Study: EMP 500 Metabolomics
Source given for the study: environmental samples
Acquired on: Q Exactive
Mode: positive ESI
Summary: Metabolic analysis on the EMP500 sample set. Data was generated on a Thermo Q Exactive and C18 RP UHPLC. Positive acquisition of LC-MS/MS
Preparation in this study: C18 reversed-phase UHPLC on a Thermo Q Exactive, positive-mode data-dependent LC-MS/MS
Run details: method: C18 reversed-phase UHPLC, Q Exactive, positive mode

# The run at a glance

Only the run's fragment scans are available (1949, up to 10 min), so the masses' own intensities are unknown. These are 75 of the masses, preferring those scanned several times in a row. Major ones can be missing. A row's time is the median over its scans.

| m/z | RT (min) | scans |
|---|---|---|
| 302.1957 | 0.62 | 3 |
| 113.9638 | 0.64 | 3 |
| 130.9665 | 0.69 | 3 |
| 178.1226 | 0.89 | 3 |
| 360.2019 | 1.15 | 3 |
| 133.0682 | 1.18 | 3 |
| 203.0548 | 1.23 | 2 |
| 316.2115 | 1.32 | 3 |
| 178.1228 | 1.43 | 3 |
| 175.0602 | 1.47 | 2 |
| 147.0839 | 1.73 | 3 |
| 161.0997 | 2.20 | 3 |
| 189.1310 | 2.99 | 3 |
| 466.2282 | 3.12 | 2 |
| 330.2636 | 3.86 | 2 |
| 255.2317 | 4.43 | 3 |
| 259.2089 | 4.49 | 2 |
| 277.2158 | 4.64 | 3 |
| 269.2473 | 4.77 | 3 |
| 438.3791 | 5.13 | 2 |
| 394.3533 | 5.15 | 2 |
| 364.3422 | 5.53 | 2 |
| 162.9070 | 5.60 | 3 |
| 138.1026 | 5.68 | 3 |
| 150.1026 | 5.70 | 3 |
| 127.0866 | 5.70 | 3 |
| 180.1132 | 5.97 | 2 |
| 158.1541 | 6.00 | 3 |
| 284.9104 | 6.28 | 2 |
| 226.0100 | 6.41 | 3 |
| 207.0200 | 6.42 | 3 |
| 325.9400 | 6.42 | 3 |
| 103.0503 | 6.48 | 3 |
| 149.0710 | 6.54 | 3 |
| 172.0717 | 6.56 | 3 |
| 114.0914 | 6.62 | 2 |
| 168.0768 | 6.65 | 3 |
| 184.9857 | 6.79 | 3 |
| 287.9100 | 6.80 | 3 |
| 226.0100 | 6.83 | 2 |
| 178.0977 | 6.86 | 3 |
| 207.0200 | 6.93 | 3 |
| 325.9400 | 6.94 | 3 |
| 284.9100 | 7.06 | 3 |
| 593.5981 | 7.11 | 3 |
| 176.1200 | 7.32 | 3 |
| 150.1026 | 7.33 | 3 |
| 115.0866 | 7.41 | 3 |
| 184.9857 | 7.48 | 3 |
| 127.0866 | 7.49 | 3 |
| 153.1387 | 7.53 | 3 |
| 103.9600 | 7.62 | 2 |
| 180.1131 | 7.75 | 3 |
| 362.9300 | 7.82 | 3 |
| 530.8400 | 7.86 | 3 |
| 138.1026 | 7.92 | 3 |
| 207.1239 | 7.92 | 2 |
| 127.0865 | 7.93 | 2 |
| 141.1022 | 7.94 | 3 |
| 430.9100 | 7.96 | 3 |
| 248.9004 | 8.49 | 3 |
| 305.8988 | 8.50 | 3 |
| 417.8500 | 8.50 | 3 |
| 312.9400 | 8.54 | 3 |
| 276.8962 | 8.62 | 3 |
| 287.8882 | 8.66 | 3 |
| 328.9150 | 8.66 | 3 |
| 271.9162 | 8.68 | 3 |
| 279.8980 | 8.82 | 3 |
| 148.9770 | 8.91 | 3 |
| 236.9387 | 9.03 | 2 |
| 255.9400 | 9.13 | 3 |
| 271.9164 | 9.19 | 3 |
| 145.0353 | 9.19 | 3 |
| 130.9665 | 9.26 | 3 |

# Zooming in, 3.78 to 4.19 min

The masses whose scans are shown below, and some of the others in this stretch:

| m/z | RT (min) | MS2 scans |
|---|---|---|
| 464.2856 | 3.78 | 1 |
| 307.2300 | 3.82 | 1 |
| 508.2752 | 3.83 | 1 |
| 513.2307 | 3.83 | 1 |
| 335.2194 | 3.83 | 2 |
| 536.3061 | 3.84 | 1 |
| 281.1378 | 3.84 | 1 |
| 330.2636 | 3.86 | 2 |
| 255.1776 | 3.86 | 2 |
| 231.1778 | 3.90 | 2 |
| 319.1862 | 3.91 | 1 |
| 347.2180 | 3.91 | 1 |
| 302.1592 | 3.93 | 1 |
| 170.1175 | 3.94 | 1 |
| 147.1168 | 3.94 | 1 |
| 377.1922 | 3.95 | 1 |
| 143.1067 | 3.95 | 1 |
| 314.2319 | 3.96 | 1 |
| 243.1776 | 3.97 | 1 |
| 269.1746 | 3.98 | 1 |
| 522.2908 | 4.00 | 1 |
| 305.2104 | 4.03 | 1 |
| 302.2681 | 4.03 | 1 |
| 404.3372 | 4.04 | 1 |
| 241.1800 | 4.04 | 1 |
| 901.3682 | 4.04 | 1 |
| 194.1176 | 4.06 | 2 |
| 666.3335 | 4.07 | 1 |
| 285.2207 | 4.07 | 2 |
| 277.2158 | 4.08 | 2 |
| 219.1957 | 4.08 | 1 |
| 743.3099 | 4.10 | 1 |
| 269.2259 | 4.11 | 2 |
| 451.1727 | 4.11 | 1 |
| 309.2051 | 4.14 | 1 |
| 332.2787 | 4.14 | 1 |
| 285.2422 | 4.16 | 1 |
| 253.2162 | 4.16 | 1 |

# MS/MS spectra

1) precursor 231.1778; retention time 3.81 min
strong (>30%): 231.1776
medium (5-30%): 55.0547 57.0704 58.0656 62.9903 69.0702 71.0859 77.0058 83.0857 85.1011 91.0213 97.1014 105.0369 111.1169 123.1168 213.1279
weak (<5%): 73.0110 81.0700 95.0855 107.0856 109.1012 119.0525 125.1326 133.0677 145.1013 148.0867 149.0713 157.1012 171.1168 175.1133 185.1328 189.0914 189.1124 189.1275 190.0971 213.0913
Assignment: Likely formula C13H26OS ([M+H]+, ion C13H27OS+).
Assigned peaks: 231.1776 C13H27OS+ (precursor); 133.0677 C6H13OS+ (C7H14 lost); 125.1326 C9H17+ (C4H10OS lost); 123.1168 C9H15+; 119.0525 C5H11OS+ (C8H16 lost); 111.1169 C8H15+ (C5H12OS lost); 109.1012 C8H13+; 107.0856 C8H11+; 105.0369 C4H9OS+ (C9H18 lost); 97.1014 C7H13+ (C6H14OS lost); 95.0855 C7H11+; 91.0213 C3H7OS+ (C10H20 lost); 85.1011 C6H13+ (C7H14OS lost); 83.0857 C6H11+ (C7H16OS lost); 81.0700 C6H9+; 77.0058 C2H5OS+ (C11H22 lost); 73.0110 C3H5S+ (C10H22O lost); 71.0859 C5H11+ (C8H16OS lost); 69.0702 C5H9+ (C8H18OS lost); 62.9903 CH3OS+ (C12H24 lost); 57.0704 C4H9+ (C9H18OS lost); 55.0547 C4H7+ (C9H20OS lost)
Ranked candidates for C13H26OS [M+H]+: 1-sulfinyltridecane, CCCCCCCCCCCCC=S=O 10%; none of these 90%

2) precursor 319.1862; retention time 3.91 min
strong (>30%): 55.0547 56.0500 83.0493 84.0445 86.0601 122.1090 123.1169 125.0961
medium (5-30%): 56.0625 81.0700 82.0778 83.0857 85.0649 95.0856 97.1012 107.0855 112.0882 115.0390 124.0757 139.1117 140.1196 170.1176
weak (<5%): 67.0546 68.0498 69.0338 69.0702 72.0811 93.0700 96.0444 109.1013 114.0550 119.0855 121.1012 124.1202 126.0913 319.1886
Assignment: Likely formula C14H23NO6 ([M+NH4]+, ion C14H27N2O6+). This ion alone may not settle the call.
Assigned peaks: 319.1886 C14H27N2O6+ (precursor); 170.1176 C9H16NO2+ (C5H11NO4 lost); 139.1117 C9H15O+ (C5H12N2O5 lost); 125.0961 C8H13O+ (C6H14N2O5 lost); 124.0757 C7H10NO+ (C7H17NO5 lost); 123.1169 C9H15+ (C5H12N2O6 lost); 115.0390 C5H7O3+; 109.1013 C8H13+; 107.0855 C8H11+; 97.1012 C7H13+; 95.0856 C7H11+; 86.0601 C4H8NO+; 85.0649 C5H9O+; 84.0445 C4H6NO+; 83.0857 C6H11+; 83.0493 C5H7O+; 81.0700 C6H9+; 69.0702 C5H9+; 56.0500 C3H6N+; 55.0547 C4H7+

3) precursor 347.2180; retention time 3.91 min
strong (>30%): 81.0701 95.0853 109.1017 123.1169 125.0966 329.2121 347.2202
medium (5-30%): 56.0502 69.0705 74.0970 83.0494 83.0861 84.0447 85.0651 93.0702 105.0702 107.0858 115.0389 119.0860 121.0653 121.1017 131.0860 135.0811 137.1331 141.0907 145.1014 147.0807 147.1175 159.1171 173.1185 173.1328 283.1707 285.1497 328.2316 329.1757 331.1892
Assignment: Likely formula C19H32O4 ([M+Na]+, ion C19H32NaO4+). A better scan would help confirm this.
Assigned peaks: 347.2202 C19H32NaO4+ (precursor); 331.1892 C18H28NaO4+ (CH4 lost); 173.1328 C13H17+; 159.1171 C12H15+; 147.1175 C11H15+; 147.0807 C10H11O+; 145.1014 C11H13+; 141.0907 C8H13O2+; 137.1331 C10H17+; 135.0811 C9H11O+; 131.0860 C10H11+; 125.0966 C8H13O+; 123.1169 C9H15+; 121.1017 C9H13+; 121.0653 C8H9O+; 119.0860 C9H11+; 115.0389 C5H7O3+; 109.1017 C8H13+; 107.0858 C8H11+; 105.0702 C8H9+; 95.0853 C7H11+; 93.0702 C7H9+; 85.0651 C5H9O+; 83.0861 C6H11+; 83.0494 C5H7O+; 81.0701 C6H9+; 69.0705 C5H9+

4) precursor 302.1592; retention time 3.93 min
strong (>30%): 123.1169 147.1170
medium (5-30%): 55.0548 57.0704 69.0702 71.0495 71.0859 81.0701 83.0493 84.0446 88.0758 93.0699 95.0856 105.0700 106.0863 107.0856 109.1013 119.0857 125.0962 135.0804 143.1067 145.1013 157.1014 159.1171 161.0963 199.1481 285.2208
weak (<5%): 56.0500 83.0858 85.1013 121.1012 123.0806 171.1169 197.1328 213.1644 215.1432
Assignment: Elutes with scan 2, and the two masses fit one molecule, C14H23NO6, as [M+NH4]+ there and [M+H]+ here. That would make the ion C14H24NO6+.
Assigned peaks: 161.0963 C11H13O+; 159.1171 C12H15+; 157.1014 C12H13+; 147.1170 C11H15+ (C3H9NO6 lost); 145.1013 C11H13+; 143.1067 C8H15O2+ (C6H9NO4 lost); 135.0804 C9H11O+ (C5H13NO5 lost); 125.0962 C8H13O+ (C6H11NO5 lost); 123.1169 C9H15+ (C5H9NO6 lost); 121.1012 C9H13+ (C5H11NO6 lost); 119.0857 C9H11+ (C5H13NO6 lost); 109.1013 C8H13+ (C6H11NO6 lost); 107.0856 C8H11+ (C6H13NO6 lost); 105.0700 C8H9+ (C6H15NO6 lost); 95.0856 C7H11+; 93.0699 C7H9+; 83.0493 C5H7O+; 81.0701 C6H9+; 71.0859 C5H11+; 71.0495 C4H7O+; 69.0702 C5H9+; 57.0704 C4H9+; 55.0548 C4H7+

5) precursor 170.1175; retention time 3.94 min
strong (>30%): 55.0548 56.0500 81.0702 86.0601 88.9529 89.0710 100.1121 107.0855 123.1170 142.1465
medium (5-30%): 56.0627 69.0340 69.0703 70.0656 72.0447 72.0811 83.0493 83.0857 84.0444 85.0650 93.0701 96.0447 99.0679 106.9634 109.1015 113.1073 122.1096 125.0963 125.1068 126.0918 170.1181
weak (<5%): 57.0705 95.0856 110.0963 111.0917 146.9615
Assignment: Likely formula C9H15NO2 ([M+H]+, ion C9H16NO2+).
Assigned peaks: 170.1181 C9H16NO2+ (precursor); 126.0918 C7H12NO+ (C2H4O lost); 125.0963 C8H13O+ (CH3NO lost); 110.0963 C7H12N+ (C2H4O2 lost); 109.1015 C8H13+ (CH3NO2 lost); 107.0855 C8H11+ (CH5NO2 lost); 100.1121 C6H14N+ (C3H2O2 lost); 96.0447 C5H6NO+ (C4H10O lost); 95.0856 C7H11+ (C2H5NO2 lost); 93.0701 C7H9+ (C2H7NO2 lost); 86.0601 C4H8NO+ (C5H8O lost); 85.0650 C5H9O+ (C4H7NO lost); 84.0444 C4H6NO+ (C5H10O lost); 83.0857 C6H11+ (C3H5NO2 lost); 83.0493 C5H7O+ (C4H9NO lost); 81.0702 C6H9+ (C3H7NO2 lost); 72.0811 C4H10N+ (C5H6O2 lost); 72.0447 C3H6NO+ (C6H10O lost); 70.0656 C4H8N+ (C5H8O2 lost); 69.0703 C5H9+ (C4H7NO2 lost); 69.0340 C4H5O+ (C5H11NO lost); 57.0705 C4H9+ (C5H7NO2 lost); 56.0500 C3H6N+ (C6H10O2 lost); 55.0548 C4H7+ (C5H9NO2 lost)

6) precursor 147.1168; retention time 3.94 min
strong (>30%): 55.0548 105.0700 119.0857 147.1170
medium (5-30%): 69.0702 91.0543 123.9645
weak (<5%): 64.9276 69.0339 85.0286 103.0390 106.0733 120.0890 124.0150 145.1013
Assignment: Composition C11H15+; not identified further.
Assigned peaks: 147.1170 C11H15+ (precursor); 119.0857 C9H11+ (C2H4 lost); 105.0700 C8H9+ (C3H6 lost); 91.0543 C7H7+ (C4H8 lost); 69.0702 C5H9+ (C6H6 lost); 55.0548 C4H7+ (C7H8 lost)

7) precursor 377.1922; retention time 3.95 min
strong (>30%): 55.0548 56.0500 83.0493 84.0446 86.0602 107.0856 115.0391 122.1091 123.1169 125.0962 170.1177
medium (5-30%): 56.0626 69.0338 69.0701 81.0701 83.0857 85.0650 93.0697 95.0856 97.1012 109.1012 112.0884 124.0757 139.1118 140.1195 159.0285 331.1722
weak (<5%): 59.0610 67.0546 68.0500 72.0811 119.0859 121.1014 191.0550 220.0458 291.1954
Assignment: Best ion formula, uncertain: C19H30NaO6+. A better scan would help confirm this.
Assigned peaks: 191.0550 C7H11O6+ (C12H19Na lost); 159.0285 C6H7O5+; 139.1118 C9H15O+; 125.0962 C8H13O+; 123.1169 C9H15+; 121.1014 C9H13+; 119.0859 C9H11+; 115.0391 C5H7O3+; 109.1012 C8H13+; 107.0856 C8H11+; 97.1012 C7H13+; 95.0856 C7H11+; 93.0697 C7H9+; 85.0650 C5H9O+; 83.0857 C6H11+; 83.0493 C5H7O+; 81.0701 C6H9+; 69.0701 C5H9+; 69.0338 C4H5O+; 67.0546 C5H7+; 55.0548 C4H7+

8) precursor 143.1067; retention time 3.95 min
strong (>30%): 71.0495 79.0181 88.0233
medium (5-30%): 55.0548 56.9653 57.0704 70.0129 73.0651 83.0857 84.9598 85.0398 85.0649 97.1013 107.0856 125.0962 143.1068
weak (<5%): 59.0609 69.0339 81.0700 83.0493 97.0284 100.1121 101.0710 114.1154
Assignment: Likely formula C8H14O2 ([M+H]+, ion C8H15O2+). Some main peaks are unassigned, so the spectrum may be mixed.

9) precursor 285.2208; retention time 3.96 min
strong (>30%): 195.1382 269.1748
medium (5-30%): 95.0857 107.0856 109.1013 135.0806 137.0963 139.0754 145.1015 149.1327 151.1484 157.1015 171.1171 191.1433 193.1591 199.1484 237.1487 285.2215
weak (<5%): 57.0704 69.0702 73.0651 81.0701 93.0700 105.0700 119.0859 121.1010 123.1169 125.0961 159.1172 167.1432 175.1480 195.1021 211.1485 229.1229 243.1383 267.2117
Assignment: Best ion formula, uncertain: C20H29O+. Some main peaks are unassigned, so the spectrum may be mixed.

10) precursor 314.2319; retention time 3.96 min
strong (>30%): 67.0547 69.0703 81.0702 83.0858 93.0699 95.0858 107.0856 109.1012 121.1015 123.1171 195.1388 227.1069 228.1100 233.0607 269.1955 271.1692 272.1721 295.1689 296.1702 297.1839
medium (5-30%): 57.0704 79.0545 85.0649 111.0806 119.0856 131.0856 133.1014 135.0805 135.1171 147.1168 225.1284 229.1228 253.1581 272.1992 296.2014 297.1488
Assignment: Best ion formula, uncertain: C17H32NO4+.
Assigned peaks: 195.1388 C12H19O2+ (C5H13NO2 lost); 147.1168 C11H15+; 135.1171 C10H15+ (C7H17NO4 lost); 135.0805 C9H11O+; 133.1014 C10H13+; 131.0856 C10H11+; 123.1171 C9H15+ (C8H17NO4 lost); 121.1015 C9H13+ (C8H19NO4 lost); 119.0856 C9H11+; 111.0806 C7H11O+; 109.1012 C8H13+; 107.0856 C8H11+; 95.0858 C7H11+; 93.0699 C7H9+; 85.0649 C5H9O+; 83.0858 C6H11+; 81.0702 C6H9+; 79.0545 C6H7+; 69.0703 C5H9+; 67.0547 C5H7+; 57.0704 C4H9+

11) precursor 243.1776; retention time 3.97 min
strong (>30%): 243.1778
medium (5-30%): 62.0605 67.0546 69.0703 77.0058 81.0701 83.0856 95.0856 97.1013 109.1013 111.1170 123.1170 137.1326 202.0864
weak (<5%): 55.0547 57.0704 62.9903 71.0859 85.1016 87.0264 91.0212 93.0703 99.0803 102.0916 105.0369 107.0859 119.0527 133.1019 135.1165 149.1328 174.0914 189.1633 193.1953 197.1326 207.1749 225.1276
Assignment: Likely formula C14H26OS ([M+H]+, ion C14H27OS+). A better scan would help confirm this.
Assigned peaks: 243.1778 C14H27OS+ (precursor); 207.1749 C14H23O+; 193.1953 C14H25+ (H2OS lost); 189.1633 C14H21+; 149.1328 C11H17+; 137.1326 C10H17+ (C4H10OS lost); 135.1165 C10H15+; 133.1019 C10H13+; 123.1170 C9H15+ (C5H12OS lost); 119.0527 C5H11OS+ (C9H16 lost); 111.1170 C8H15+ (C6H12OS lost); 109.1013 C8H13+ (C6H14OS lost); 107.0859 C8H11+; 105.0369 C4H9OS+ (C10H18 lost); 99.0803 C6H11O+ (C8H16S lost); 97.1013 C7H13+ (C7H14OS lost); 95.0856 C7H11+ (C7H16OS lost); 93.0703 C7H9+; 91.0212 C3H7OS+ (C11H20 lost); 87.0264 C4H7S+ (C10H20O lost); 85.1016 C6H13+ (C8H14OS lost); 83.0856 C6H11+ (C8H16OS lost); 81.0701 C6H9+ (C8H18OS lost); 77.0058 C2H5OS+ (C12H22 lost); 71.0859 C5H11+ (C9H16OS lost); 69.0703 C5H9+ (C9H18OS lost); 67.0546 C5H7+ (C9H20OS lost); 62.9903 CH3OS+ (C13H24 lost); 57.0704 C4H9+ (C10H18OS lost); 55.0547 C4H7+ (C10H20OS lost)

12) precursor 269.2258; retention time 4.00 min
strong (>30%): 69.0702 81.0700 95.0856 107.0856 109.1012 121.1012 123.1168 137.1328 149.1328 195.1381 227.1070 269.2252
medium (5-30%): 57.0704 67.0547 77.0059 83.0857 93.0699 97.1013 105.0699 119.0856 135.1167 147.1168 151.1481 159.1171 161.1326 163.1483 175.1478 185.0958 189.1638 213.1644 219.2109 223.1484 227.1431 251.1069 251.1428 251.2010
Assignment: Best ion formula, uncertain: C20H29+.
Assigned peaks: 269.2252 C20H29+ (precursor); 219.2109 C16H27+ (C4H2 lost); 213.1644 C16H21+ (C4H8 lost); 189.1638 C14H21+ (C6H8 lost); 175.1478 C13H19+ (C7H10 lost); 163.1483 C12H19+ (C8H10 lost); 161.1326 C12H17+ (C8H12 lost); 159.1171 C12H15+ (C8H14 lost); 151.1481 C11H19+ (C9H10 lost); 149.1328 C11H17+ (C9H12 lost); 147.1168 C11H15+ (C9H14 lost); 137.1328 C10H17+ (C10H12 lost); 135.1167 C10H15+ (C10H14 lost); 123.1168 C9H15+ (C11H14 lost); 121.1012 C9H13+ (C11H16 lost); 119.0856 C9H11+ (C11H18 lost); 109.1012 C8H13+ (C12H16 lost); 107.0856 C8H11+ (C12H18 lost); 105.0699 C8H9+ (C12H20 lost); 97.1013 C7H13+ (C13H16 lost); 95.0856 C7H11+ (C13H18 lost); 93.0699 C7H9+ (C13H20 lost); 83.0857 C6H11+ (C14H18 lost); 81.0700 C6H9+ (C14H20 lost); 69.0702 C5H9+; 67.0547 C5H7+; 57.0704 C4H9+

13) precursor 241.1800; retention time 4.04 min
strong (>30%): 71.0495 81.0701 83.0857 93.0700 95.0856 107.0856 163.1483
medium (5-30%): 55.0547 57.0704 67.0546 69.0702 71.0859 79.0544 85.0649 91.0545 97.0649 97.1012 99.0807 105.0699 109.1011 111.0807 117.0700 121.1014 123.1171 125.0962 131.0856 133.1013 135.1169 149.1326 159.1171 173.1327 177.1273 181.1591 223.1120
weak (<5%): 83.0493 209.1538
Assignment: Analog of FA 18:2;O; mass difference -56.0626, -C4H8. So [M+H]+ of C14H24O3. Likely change: C4H8 fewer (shorter chain). The formula is firmer than the structure.
Assigned peaks: 173.1327 C13H17+; 163.1483 C12H19+ (C2H6O3 lost); 159.1171 C12H15+; 149.1326 C11H17+ (C3H8O3 lost); 135.1169 C10H15+ (C4H10O3 lost); 131.0856 C10H11+; 125.0962 C8H13O+ (C6H12O2 lost); 123.1171 C9H15+ (C5H10O3 lost); 121.1014 C9H13+ (C5H12O3 lost); 117.0700 C9H9+; 111.0807 C7H11O+ (C7H14O2 lost); 109.1011 C8H13+ (C6H12O3 lost); 107.0856 C8H11+ (C6H14O3 lost); 105.0699 C8H9+; 99.0807 C6H11O+ (C8H14O2 lost); 97.1012 C7H13+ (C7H12O3 lost); 97.0649 C6H9O+ (C8H16O2 lost); 95.0856 C7H11+ (C7H14O3 lost); 93.0700 C7H9+ (C7H16O3 lost); 91.0545 C7H7+; 85.0649 C5H9O+ (C9H16O2 lost); 83.0857 C6H11+ (C8H14O3 lost); 83.0493 C5H7O+ (C9H18O2 lost); 81.0701 C6H9+ (C8H16O3 lost); 79.0544 C6H7+ (C8H18O3 lost); 71.0859 C5H11+ (C9H14O3 lost); 71.0495 C4H7O+ (C10H18O2 lost); 69.0702 C5H9+ (C9H16O3 lost); 67.0546 C5H7+ (C9H18O3 lost); 57.0704 C4H9+ (C10H16O3 lost); 55.0547 C4H7+ (C10H18O3 lost)

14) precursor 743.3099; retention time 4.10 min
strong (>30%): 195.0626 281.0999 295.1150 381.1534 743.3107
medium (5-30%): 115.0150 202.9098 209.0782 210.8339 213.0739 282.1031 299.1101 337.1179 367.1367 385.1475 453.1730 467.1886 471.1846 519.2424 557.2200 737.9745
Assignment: Likely formula C33H52O17 ([M+Na]+, ion C33H52NaO17+). Likely class: Carboxylic acids and derivatives.
Assigned peaks: 743.3107 C33H52NaO17+ (precursor); 557.2200 C24H38NaO13+ (C9H14O4 lost); 467.1886 C21H32NaO10+; 453.1730 C20H30NaO10+; 367.1367 C16H24NaO8+; 299.1101 C12H20NaO7+; 295.1150 C13H20NaO6+; 281.0999 C12H18NaO6+; 213.0739 C8H14NaO5+; 209.0782 C9H14NaO4+; 195.0626 C8H12NaO4+; 115.0150 C6H4NaO+
Ranked candidates for C33H52O17 [M+Na]+: COC(=O)CC(C)OC(=O)CC(C)OC(=O)CC(C)OC(=O)CC(C)OC(=O)CC(C)OC(=O)CC(C)OC(=O)CC(C)OC(=O)CC(C)O (in silico) 16%; none of these 84%

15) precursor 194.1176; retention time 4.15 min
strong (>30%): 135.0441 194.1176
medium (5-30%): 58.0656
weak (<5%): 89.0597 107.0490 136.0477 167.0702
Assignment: Likely formula C11H16NO2 ([M]+, ion C11H16NO2+).
Assigned peaks: 194.1176 C11H16NO2+ (precursor); 135.0441 C8H7O2+ (C3H9N lost); 107.0490 C7H7O+ (C4H9NO lost); 58.0656 C3H8N+ (C8H8O2 lost)
Ranked candidates for C11H16NO2 [M]+: (4-carboxyphenyl)methyl-trimethylazanium, C[N+](C)(C)Cc1ccc(C(=O)O)cc1 57%; (3-carboxyphenyl)methyl-trimethylazanium, C[N+](C)(C)Cc1cccc(C(=O)O)c1 6%; none of these 37%

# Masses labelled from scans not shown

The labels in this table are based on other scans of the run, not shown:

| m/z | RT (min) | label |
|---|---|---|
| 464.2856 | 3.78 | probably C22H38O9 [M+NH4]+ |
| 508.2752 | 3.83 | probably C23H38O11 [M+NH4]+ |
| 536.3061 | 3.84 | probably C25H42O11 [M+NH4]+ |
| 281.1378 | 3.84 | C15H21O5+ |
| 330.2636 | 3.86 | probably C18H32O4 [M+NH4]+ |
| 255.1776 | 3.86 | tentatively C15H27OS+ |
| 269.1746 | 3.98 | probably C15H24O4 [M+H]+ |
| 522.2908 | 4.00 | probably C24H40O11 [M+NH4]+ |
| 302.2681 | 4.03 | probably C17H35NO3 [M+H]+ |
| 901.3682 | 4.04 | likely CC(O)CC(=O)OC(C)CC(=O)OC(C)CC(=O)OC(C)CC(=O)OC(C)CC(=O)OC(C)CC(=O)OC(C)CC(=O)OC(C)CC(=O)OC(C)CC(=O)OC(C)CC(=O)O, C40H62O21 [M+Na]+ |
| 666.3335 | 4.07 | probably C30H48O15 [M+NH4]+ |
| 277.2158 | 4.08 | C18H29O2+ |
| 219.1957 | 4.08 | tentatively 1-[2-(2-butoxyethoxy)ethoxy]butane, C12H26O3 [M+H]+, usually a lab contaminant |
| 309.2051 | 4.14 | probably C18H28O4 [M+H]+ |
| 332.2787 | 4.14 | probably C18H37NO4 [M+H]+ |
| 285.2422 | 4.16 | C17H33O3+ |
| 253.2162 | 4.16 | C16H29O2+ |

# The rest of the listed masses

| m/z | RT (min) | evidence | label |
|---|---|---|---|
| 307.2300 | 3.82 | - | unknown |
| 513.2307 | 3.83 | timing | probably [M+Na]+ of the molecule that gives 508.2752 (C23H38O11) |
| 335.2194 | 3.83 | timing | probably [M+Na]+ of the molecule that gives 330.2636 (C18H32O4) |
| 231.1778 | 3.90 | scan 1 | probably C13H26OS [M+H]+ |
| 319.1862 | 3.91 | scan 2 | probably C14H23NO6 [M+NH4]+ |
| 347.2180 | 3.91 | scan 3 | probably C19H32O4 [M+Na]+ |
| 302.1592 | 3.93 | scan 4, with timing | probably [M+H]+ of the molecule that gives 319.1862 (C14H23NO6) |
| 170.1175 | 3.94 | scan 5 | probably C9H15NO2 [M+H]+ |
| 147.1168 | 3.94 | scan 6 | C11H15+ |
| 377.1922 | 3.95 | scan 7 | tentatively C19H30NaO6+ |
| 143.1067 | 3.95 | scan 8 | probably C8H14O2 [M+H]+ (the spectrum may be mixed) |
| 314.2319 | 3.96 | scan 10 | tentatively C17H32NO4+ |
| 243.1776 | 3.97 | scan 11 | probably C14H26OS [M+H]+ |
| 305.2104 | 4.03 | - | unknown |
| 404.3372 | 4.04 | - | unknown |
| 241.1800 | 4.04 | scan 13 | probably C14H24O3 [M+H]+ |
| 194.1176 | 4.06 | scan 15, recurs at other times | probably C11H16NO2 [M]+ (perhaps background, or a peak's tail) |
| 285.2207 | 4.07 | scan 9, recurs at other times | tentatively C20H29O+ (the spectrum may be mixed) (perhaps background, or a peak's tail) |
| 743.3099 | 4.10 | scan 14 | probably C33H52O17 [M+Na]+ |
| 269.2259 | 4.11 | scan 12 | tentatively C20H29+ |
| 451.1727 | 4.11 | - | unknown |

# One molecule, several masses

- At 3.83 min, 2 masses probably come from one molecule, C23H38O11: 508.2752 [M+NH4]+ and 513.2307 [M+Na]+.
- At 3.86 min, 2 masses probably come from one molecule, C18H32O4: 330.2636 [M+NH4]+ and 335.2194 [M+Na]+.
- At 3.91 min, 2 masses probably come from one molecule, C14H23NO6: 319.1862 [M+NH4]+ and 302.1592 [M+H]+.